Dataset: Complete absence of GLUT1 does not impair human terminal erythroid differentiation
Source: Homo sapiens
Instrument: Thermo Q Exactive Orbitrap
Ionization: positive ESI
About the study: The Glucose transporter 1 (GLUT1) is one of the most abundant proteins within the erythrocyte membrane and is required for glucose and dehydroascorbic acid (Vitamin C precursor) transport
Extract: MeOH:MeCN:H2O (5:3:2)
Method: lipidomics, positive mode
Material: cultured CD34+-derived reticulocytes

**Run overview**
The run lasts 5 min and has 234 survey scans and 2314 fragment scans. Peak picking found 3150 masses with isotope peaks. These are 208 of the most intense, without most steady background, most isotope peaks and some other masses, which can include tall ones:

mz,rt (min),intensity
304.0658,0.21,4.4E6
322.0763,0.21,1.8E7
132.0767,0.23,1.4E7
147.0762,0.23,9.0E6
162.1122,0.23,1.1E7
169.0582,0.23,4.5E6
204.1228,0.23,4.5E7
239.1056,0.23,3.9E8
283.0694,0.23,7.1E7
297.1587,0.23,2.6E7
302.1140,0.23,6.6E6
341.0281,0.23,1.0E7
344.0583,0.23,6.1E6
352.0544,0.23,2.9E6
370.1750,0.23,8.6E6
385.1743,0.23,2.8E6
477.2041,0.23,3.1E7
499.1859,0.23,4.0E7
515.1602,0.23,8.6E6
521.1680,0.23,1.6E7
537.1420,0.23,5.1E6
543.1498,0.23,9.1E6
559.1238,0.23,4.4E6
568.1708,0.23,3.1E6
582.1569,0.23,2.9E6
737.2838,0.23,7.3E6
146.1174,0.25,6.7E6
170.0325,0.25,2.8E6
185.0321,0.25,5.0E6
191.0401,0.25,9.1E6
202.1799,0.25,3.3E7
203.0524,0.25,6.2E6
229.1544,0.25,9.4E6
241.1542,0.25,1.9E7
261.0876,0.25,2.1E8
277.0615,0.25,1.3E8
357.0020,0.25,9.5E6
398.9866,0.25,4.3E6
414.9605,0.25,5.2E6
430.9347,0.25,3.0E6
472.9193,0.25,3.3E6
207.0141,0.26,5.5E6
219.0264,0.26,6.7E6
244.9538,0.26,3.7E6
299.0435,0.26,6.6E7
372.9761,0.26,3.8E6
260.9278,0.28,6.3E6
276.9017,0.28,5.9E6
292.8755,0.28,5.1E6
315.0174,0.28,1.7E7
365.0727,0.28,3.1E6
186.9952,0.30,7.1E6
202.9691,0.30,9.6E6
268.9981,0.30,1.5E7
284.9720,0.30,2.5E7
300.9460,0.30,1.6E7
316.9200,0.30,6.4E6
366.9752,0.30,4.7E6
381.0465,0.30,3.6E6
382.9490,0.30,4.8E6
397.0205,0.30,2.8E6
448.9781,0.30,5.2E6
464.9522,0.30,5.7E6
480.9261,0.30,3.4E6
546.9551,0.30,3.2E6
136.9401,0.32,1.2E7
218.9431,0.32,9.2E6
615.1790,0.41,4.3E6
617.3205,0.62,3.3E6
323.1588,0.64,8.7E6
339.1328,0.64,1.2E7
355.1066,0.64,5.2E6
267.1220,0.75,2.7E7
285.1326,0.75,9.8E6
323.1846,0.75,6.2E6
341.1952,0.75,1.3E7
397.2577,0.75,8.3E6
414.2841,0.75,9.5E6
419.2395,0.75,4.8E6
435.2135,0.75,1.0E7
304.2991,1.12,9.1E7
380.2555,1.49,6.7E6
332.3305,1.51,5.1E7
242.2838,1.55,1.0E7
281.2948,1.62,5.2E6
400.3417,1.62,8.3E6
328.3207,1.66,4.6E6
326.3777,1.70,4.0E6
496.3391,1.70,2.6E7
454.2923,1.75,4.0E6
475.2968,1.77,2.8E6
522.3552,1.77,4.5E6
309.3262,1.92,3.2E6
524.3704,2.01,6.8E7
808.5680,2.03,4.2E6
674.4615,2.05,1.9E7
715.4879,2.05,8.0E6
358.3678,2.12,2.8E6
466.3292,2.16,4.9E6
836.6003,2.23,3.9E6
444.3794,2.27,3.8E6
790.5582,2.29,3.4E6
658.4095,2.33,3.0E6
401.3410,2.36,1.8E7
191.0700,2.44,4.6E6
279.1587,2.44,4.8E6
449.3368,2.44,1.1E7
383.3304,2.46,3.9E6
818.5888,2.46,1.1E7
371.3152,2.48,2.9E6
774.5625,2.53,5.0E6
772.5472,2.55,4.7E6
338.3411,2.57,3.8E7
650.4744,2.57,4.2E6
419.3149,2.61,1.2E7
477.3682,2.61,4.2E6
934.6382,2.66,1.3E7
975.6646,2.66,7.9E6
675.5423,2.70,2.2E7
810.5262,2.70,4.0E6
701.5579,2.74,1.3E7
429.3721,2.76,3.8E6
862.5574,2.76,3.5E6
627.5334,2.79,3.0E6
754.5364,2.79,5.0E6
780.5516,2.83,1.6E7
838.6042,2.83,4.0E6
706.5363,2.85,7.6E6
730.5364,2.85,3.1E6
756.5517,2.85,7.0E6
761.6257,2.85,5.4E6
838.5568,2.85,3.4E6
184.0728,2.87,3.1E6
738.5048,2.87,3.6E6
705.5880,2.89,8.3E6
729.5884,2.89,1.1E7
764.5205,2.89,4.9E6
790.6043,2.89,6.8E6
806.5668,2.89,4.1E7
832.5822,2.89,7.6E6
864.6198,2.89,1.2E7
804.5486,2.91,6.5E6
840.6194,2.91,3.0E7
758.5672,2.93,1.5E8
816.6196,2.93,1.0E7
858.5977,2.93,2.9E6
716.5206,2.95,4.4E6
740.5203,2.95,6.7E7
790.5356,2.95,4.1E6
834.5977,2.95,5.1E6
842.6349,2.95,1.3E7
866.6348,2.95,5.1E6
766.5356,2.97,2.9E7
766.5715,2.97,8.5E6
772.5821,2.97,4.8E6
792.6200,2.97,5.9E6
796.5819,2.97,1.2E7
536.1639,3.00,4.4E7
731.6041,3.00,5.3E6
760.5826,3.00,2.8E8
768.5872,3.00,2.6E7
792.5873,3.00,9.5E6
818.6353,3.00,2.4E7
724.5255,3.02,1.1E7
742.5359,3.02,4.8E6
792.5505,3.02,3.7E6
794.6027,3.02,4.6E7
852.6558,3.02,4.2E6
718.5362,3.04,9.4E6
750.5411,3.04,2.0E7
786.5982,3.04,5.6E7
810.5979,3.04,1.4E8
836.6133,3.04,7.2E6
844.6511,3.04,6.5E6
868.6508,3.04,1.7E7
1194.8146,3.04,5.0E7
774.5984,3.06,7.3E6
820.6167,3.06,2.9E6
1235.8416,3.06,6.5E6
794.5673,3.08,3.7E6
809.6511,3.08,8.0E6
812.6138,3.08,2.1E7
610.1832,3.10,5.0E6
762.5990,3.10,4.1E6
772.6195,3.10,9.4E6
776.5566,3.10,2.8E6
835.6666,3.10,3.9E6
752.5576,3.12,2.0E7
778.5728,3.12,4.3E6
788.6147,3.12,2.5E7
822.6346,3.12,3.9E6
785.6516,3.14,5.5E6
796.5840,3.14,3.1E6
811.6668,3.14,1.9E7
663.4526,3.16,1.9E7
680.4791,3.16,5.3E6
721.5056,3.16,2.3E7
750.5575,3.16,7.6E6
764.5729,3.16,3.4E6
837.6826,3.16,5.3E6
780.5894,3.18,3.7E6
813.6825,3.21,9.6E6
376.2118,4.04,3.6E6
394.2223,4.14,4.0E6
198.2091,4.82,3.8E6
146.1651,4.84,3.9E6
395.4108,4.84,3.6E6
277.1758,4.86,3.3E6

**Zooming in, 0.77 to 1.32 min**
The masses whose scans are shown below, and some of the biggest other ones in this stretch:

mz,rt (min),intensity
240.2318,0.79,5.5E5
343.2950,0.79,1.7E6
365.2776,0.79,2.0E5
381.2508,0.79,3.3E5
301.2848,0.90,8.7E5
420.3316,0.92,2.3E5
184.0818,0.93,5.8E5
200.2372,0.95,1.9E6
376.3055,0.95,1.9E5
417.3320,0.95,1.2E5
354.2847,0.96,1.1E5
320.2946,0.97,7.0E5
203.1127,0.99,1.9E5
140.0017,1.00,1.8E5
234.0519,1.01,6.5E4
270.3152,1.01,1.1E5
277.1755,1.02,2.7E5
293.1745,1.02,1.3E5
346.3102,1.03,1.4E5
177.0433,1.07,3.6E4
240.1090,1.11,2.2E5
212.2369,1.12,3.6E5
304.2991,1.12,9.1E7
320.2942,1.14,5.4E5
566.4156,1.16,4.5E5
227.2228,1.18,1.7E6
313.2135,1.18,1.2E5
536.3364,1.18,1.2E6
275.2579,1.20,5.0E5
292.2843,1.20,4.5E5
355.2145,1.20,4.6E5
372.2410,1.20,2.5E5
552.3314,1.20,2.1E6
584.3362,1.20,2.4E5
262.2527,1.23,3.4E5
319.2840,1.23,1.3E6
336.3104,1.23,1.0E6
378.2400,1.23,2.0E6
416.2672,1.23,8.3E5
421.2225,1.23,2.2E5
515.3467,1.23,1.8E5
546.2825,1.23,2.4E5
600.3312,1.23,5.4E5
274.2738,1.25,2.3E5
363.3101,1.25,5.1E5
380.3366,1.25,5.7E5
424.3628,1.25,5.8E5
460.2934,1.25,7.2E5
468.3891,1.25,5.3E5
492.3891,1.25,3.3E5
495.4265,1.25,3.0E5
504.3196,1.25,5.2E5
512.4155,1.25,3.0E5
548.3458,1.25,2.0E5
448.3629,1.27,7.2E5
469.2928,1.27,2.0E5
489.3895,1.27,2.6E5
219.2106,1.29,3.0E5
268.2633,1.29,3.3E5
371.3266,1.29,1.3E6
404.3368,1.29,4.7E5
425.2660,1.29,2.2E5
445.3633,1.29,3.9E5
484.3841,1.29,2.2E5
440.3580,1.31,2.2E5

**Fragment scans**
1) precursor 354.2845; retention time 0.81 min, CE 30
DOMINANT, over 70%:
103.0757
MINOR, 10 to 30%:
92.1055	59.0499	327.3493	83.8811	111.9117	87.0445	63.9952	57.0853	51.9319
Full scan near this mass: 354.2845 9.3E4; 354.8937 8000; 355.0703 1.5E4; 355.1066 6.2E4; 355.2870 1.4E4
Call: Best ion formula, uncertain: C17H40NO6+. (p = 0.69). Class: Organooxygen compounds. A better scan would help confirm this.
Possible structures for C17H36O6 [M+NH4]+ (probability):
- CCCCCCOCCOCCOCCOCCOCCOC 0.14
- something else 0.86

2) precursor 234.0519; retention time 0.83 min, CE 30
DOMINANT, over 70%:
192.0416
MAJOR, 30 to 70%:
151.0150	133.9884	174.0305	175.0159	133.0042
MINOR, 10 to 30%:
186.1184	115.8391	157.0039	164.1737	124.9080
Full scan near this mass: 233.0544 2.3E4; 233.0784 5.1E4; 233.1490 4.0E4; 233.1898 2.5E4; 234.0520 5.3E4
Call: Neutral losses: C2H2O to 192.0416, C2H4O2 to 174.0305.

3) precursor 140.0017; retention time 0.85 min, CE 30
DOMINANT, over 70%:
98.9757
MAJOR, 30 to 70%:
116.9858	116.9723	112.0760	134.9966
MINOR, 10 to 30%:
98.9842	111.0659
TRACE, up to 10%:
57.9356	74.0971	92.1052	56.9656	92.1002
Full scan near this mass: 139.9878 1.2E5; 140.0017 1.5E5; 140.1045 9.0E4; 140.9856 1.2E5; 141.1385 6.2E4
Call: Likely inorganic or metal-containing ion. A better scan would help confirm this. (p = 0.78) The spectrum may be mixed.

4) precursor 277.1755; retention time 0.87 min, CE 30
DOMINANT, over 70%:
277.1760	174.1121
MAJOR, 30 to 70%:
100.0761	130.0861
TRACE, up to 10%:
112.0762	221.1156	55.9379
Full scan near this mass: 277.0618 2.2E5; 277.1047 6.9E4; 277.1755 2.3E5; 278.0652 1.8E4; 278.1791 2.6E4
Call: Best ion formula, uncertain: C12H25N2O5+. (p = 0.81) The spectrum may be mixed.

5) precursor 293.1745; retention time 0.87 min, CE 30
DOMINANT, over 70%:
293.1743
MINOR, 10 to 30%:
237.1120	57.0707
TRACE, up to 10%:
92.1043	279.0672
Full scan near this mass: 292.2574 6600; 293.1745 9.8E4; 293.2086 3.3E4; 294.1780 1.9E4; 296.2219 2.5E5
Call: Neutral losses: C4H8 to 237.1120. Best ion formula, uncertain: C17H25O4+. (p = 0.83).
Possible structures for C17H24O4 [M+H]+ (probability):
- CC(C)CCC(=O)c1c(O)cc2c(c1O)CCC(C)(C)O2 0.13
- CCC(C)C(=O)c1c(OC)cc2c(c1O)CCC(C)(C)O2 0.05
- something else 0.82

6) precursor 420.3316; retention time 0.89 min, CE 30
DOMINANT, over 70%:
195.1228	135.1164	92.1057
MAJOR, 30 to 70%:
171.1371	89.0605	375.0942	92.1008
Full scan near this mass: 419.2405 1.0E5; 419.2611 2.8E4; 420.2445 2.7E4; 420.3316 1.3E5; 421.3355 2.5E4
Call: Best ion formula, uncertain: C22H46NO6+. A better scan would help confirm this. (p = 0.72)

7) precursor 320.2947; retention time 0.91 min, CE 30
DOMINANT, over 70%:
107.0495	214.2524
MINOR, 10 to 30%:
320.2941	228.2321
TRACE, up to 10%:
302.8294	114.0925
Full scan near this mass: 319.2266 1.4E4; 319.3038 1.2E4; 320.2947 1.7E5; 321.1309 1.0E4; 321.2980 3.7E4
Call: The ion is C21H38NO+. (p = 0.99).
Possible structures for C21H37NO [M+H]+ (probability):
- 2-[(tetradecylamino)methyl]phenol, CCCCCCCCCCCCCCNCc1ccccc1O 0.37
- 4-[(tetradecylamino)methyl]phenol, CCCCCCCCCCCCCCNCc1ccc(O)cc1 0.17
- N-[(4-heptoxyphenyl)methyl]heptan-1-amine, CCCCCCCNCc1ccc(OCCCCCCC)cc1 0.11
- N-[(4-octoxyphenyl)methyl]hexan-1-amine, CCCCCCCCOc1ccc(CNCCCCCC)cc1 0.10
- N-[(4-hexoxyphenyl)methyl]octan-1-amine, CCCCCCCCNCc1ccc(OCCCCCC)cc1 0.06
- something else 0.19

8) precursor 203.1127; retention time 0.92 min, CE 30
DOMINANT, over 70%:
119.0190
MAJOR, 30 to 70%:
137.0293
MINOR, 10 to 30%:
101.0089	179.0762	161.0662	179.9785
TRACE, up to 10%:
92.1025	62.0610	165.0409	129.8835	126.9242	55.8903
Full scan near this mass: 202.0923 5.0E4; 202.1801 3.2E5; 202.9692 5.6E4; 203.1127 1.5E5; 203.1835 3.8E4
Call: Likely magnesium adduct ion: MgC8H19O4+. (p = 0.80) The spectrum may be mixed.

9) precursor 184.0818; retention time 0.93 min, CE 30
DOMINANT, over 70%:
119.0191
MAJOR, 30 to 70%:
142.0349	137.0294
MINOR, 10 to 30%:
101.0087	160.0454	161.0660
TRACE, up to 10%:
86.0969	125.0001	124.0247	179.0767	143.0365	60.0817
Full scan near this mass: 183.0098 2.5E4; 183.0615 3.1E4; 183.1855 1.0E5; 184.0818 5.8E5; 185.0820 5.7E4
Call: Likely magnesium adduct ion: MgC7H14NO3+. (p = 0.67)

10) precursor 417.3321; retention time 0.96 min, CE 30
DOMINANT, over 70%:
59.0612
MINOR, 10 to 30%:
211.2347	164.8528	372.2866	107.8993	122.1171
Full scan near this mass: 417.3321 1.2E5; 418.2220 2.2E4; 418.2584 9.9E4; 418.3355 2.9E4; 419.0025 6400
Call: Low-mass fragments fit 59.0612 C2H7N2+. Tentative formulas, best first: C22H45N2O5+, score 0.33.

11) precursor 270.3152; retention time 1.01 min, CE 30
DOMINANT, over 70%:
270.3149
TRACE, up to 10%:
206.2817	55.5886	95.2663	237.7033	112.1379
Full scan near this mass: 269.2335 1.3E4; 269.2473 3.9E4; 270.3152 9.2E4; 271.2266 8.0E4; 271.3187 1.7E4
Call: Best ion formula, uncertain: C18H40N+. A better scan would help confirm this.

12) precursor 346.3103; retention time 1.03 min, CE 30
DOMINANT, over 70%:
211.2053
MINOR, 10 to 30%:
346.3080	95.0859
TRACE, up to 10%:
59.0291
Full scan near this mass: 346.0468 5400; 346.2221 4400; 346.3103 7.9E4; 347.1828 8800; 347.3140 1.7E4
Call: Assigned product ions: 211.2053 C14H27O+, 95.0859 C7H11+. Best ion formula, uncertain: C23H40NO+. (p = 0.82).
Possible structures for C23H39NO [M+H]+ (probability):
- CC1OCC23CCC4C(CCC5CC(N(C)C)CCC54C)C2CCC13 0.14
- something else 0.86

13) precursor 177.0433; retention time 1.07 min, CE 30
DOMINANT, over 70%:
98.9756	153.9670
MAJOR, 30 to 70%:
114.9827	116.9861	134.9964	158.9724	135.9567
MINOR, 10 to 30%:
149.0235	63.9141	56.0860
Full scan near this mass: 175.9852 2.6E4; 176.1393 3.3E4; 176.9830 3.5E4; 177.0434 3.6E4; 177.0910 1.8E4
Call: Likely calcium adduct ion: CaC6H12NONa+. (p = 0.78) The spectrum may be mixed.

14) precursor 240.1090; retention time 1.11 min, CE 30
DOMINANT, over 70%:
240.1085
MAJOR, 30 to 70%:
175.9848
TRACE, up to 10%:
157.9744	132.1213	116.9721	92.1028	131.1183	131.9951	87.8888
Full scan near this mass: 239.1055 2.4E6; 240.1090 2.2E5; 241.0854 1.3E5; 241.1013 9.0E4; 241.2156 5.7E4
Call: The ion is C8H19N2O4S+. The selected precursor is its M+1 isotope peak.

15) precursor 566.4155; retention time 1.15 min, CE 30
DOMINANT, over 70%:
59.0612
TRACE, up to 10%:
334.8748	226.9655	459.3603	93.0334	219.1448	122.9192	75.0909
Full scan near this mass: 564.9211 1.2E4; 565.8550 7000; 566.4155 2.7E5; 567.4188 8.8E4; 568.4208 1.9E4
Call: Assigned product ions: 459.3603 C28H47N2O3+, 93.0334 C6H5O+, 59.0612 C2H7N2+. Best ion formula, uncertain: C31H56N3O6+. (p = 0.69).
Possible structures for C31H55N3O6 [M+H]+ (probability):
- Enocitabine, CCCCCCCCCCCCCCCCCCCCCC(=O)Nc1ccn(C2OC(CO)C(O)C2O)c(=O)n1 0.49
- something else 0.51

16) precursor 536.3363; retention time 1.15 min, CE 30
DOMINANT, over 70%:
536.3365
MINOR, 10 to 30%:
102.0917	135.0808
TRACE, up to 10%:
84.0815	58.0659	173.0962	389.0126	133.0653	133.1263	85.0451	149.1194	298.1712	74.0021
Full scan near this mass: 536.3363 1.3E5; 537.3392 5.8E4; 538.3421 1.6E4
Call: Low-mass fragments fit 135.0808 C9H11O+, 102.0917 C5H12NO+, 84.0815 C5H10N+, 58.0659 C3H8N+.

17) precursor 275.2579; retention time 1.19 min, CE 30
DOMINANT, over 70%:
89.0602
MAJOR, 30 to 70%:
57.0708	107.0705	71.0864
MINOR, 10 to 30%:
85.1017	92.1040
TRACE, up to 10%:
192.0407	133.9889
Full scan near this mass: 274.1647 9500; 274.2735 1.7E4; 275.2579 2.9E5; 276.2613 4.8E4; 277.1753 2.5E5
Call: Peaks explained: 107.0705 C4H11O3+, 85.1017 C6H13+, 71.0864 C5H11+, 57.0708 C4H9+. [M+H]+ of C16H34O3; probably 2-(2-dodecoxyethoxy)ethanol, CCCCCCCCCCCCOCCOCCO or a near isomer. (p = 0.76)

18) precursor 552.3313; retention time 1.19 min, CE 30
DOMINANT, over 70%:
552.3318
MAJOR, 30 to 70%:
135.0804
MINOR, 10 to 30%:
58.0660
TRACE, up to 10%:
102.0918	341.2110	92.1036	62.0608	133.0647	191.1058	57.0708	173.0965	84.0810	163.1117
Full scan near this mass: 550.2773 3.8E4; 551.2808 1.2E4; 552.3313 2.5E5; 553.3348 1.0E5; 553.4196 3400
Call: Low-mass fragments fit 102.0918 C5H12NO+, 62.0608 C2H8NO+, 58.0660 C3H8N+, 57.0708 C4H9+. Tentative formulas, best first: C33H46NO6+, score 0.84.

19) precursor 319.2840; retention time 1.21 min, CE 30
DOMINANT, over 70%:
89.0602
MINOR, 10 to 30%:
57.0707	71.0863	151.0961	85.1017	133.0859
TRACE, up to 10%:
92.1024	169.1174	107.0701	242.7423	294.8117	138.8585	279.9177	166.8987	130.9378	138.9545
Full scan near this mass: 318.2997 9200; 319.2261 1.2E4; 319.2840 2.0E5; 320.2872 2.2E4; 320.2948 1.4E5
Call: Fragments: 151.0961 C6H15O4+, 107.0701 C4H11O3+, 85.1017 C6H13+, 71.0863 C5H11+, 57.0707 C4H9+. [M+H]+, C18H38O4, C(CCCCCCCCCCC)OCCOCCOCCO, Triethylene Glycol Monododecyl Ether [level 2] The spectrum does not place double bonds or branches.

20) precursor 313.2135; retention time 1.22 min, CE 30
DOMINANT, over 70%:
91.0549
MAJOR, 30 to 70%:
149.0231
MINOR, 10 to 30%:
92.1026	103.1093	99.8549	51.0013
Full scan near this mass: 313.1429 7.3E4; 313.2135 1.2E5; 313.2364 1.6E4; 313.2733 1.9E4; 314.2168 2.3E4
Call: Appears at about the same time as scan 17, and the two masses fit one molecule, C16H34O3, as [M+H]+ there and [M+K]+ here. That would make the ion C16H34KO3+.

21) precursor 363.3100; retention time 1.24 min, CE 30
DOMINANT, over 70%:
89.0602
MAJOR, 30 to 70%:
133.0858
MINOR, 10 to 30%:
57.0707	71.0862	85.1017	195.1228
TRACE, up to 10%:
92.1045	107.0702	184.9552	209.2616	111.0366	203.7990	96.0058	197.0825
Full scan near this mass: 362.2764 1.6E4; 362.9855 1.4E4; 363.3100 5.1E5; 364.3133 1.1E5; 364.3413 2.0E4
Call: [M+H]+ of C20H42O5. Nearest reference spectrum 3,6,9,12-Tetraoxatetracosan-1-ol, CCCCCCCCCCCCOCCOCCOCCOCCO; the fit is partial, so an isomer is as likely. The spectrum does not place double bonds or branches.

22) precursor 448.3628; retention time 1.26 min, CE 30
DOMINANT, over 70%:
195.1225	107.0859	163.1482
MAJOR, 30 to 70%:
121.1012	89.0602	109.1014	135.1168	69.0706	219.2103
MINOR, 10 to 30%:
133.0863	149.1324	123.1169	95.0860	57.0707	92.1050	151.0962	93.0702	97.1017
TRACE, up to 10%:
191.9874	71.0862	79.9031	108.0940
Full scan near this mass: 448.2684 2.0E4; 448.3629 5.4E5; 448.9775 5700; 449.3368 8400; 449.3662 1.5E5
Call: Likely formula C24H46O6 ([M+NH4]+, ion C24H50NO6+). (p = 0.96)

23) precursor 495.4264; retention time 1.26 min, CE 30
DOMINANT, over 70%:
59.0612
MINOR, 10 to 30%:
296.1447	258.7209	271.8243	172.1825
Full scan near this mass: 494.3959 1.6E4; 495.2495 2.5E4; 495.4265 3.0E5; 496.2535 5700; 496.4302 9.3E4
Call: Low-mass fragments fit 59.0612 C2H7N2+. Tentative formulas, best first: C28H55N4O3+, score 0.30.

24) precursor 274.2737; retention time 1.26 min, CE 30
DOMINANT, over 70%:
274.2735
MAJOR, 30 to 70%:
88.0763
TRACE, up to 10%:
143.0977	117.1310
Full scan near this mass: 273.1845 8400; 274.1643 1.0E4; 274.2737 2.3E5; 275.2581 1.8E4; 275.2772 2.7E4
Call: The ion is C16H36NO2+. (p = 0.93)

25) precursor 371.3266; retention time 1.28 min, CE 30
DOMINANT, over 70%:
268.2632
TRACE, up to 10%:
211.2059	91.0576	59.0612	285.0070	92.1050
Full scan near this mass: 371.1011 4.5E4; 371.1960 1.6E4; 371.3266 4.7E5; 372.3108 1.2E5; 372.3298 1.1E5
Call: The ion is C21H43N2O3+. (p = 1.00)

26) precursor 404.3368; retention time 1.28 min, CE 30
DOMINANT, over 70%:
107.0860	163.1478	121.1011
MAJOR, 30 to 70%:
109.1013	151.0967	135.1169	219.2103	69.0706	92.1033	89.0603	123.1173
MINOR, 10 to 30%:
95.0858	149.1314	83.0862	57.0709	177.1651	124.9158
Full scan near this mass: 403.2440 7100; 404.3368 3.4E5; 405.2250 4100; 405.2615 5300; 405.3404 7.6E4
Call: Likely formula C22H42O5 ([M+NH4]+, ion C22H46NO5+). (p = 0.84)

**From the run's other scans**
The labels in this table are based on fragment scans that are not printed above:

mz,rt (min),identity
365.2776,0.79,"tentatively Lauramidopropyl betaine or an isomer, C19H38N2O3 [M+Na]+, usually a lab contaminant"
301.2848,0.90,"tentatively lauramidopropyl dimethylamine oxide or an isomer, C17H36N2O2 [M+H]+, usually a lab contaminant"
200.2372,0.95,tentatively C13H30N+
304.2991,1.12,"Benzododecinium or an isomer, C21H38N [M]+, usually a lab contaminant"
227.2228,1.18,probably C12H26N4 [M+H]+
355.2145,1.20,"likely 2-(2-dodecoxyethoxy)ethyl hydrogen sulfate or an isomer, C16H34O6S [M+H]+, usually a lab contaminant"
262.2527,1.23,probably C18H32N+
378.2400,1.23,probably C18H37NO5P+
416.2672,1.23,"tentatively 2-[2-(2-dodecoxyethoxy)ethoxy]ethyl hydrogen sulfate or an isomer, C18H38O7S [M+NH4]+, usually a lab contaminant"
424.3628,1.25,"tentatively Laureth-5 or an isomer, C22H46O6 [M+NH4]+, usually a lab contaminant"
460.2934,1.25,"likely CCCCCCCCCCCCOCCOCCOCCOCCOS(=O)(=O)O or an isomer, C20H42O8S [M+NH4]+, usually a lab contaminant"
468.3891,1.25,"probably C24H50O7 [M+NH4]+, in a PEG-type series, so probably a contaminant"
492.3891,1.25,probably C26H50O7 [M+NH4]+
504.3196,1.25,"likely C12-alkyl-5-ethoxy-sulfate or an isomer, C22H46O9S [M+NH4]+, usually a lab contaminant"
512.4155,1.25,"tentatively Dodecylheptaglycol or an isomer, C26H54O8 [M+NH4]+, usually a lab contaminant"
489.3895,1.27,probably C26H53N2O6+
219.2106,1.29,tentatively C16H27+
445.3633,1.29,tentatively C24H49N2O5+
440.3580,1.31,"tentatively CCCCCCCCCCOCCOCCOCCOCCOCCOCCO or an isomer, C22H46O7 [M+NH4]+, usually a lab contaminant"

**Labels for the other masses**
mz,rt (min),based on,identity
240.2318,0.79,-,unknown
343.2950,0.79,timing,"probably [M+H]+ of the molecule that gives 365.2776 (tentatively Lauramidopropyl betaine or an isomer), usually a lab contaminant"
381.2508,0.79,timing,"probably [M+K]+ of the molecule that gives 365.2776 (tentatively Lauramidopropyl betaine or an isomer), usually a lab contaminant"
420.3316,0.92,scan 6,tentatively C22H46NO6+
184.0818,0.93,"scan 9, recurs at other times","probably a magnesium adduct ion (perhaps background, or a peak's tail)"
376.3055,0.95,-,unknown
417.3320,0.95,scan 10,unknown
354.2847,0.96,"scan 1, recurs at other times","tentatively C17H40NO6+ (perhaps background, or a peak's tail)"
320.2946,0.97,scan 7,C21H38NO+
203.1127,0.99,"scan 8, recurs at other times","probably a magnesium adduct ion (perhaps background, or a peak's tail)"
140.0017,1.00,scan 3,probably an inorganic or metal-containing ion
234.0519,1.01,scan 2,unknown
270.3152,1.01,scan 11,tentatively C18H40N+
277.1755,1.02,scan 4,tentatively C12H25N2O5+ (the spectrum may be mixed)
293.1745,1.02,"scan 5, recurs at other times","tentatively C17H25O4+ (perhaps background, or a peak's tail)"
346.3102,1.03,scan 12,tentatively C23H40NO+
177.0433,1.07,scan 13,probably a calcium adduct ion
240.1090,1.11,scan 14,perhaps an isotope peak of C8H19N2O4S+
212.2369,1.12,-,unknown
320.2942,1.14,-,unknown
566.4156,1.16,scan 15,tentatively C31H56N3O6+
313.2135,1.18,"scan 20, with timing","probably [M+K]+ of the molecule that gives 275.2579 (likely 2-(2-dodecoxyethoxy)ethanol or an isomer), usually a lab contaminant"
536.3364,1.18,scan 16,unknown
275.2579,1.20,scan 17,"likely 2-(2-dodecoxyethoxy)ethanol or an isomer, C16H34O3 [M+H]+, usually a lab contaminant"
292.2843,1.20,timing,"probably [M+NH4]+ of the molecule that gives 275.2579 (likely 2-(2-dodecoxyethoxy)ethanol or an isomer), usually a lab contaminant"
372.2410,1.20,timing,"probably [M+NH4]+ of the molecule that gives 355.2145 (likely 2-(2-dodecoxyethoxy)ethyl hydrogen sulfate or an isomer), usually a lab contaminant"
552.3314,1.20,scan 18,unknown
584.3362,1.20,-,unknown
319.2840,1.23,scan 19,"putatively Triethylene Glycol Monododecyl Ether or an isomer, C18H38O4 [M+H]+, usually a lab contaminant"
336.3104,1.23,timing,"probably [M+NH4]+ of the molecule that gives 319.2840 (putatively Triethylene Glycol Monododecyl Ether or an isomer), usually a lab contaminant"
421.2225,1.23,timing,"probably [M+Na]+ of the molecule that gives 416.2672 (C18H38O7S), usually a lab contaminant"
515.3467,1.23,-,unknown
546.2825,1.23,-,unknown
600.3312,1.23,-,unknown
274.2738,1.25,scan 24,C16H36NO2+
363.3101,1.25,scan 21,"tentatively 3,6,9,12-Tetraoxatetracosan-1-ol or an isomer, C20H42O5 [M+H]+, usually a lab contaminant"
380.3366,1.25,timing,"probably [M+NH4]+ of the molecule that gives 363.3101 (tentatively 3,6,9,12-Tetraoxatetracosan-1-ol or an isomer), usually a lab contaminant"
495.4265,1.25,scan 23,unknown
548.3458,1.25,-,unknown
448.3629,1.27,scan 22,probably C24H46O6 [M+NH4]+
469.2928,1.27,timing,probably [M+K]+ of the molecule that gives 448.3629 (C24H46O6)
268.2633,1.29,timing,probably an in-source fragment of the molecule that gives 371.3266 (C21H43N2O3+)
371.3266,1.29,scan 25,C21H43N2O3+
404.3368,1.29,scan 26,probably C22H42O5 [M+NH4]+
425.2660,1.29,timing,probably [M+K]+ of the molecule that gives 404.3368 (C22H42O5)
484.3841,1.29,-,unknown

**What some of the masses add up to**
- At 0.79 min, 3 masses probably come from one molecule, tentatively Lauramidopropyl betaine or an isomer (C19H38N2O3), usually a lab contaminant: 365.2776 [M+Na]+, 343.2950 [M+H]+ and 381.2508 [M+K]+.
- At 1.20 min, 3 masses probably come from one molecule, likely 2-(2-dodecoxyethoxy)ethanol or an isomer (C16H34O3), usually a lab contaminant: 275.2579 [M+H]+, 292.2843 [M+NH4]+ and 313.2135 [M+K]+.
- At 1.20 min, 2 masses probably come from one molecule, likely 2-(2-dodecoxyethoxy)ethyl hydrogen sulfate or an isomer (C16H34O6S), usually a lab contaminant: 355.2145 [M+H]+ and 372.2410 [M+NH4]+.
- At 1.23 min, 2 masses probably come from one molecule, putatively Triethylene Glycol Monododecyl Ether or an isomer (C18H38O4), usually a lab contaminant: 319.2840 [M+H]+ and 336.3104 [M+NH4]+.
- At 1.23 min, 2 masses probably come from one molecule, tentatively 2-[2-(2-dodecoxyethoxy)ethoxy]ethyl hydrogen sulfate or an isomer (C18H38O7S), usually a lab contaminant: 416.2672 [M+NH4]+ and 421.2225 [M+Na]+.
- At 1.25 min, 2 masses probably come from one molecule, tentatively 3,6,9,12-Tetraoxatetracosan-1-ol or an isomer (C20H42O5), usually a lab contaminant: 363.3101 [M+H]+ and 380.3366 [M+NH4]+.
- At 1.27 min, 2 masses probably come from one molecule, C24H46O6: 448.3629 [M+NH4]+ and 469.2928 [M+K]+.
- At 1.29 min, 2 masses probably come from one molecule, C22H42O5: 404.3368 [M+NH4]+ and 425.2660 [M+K]+.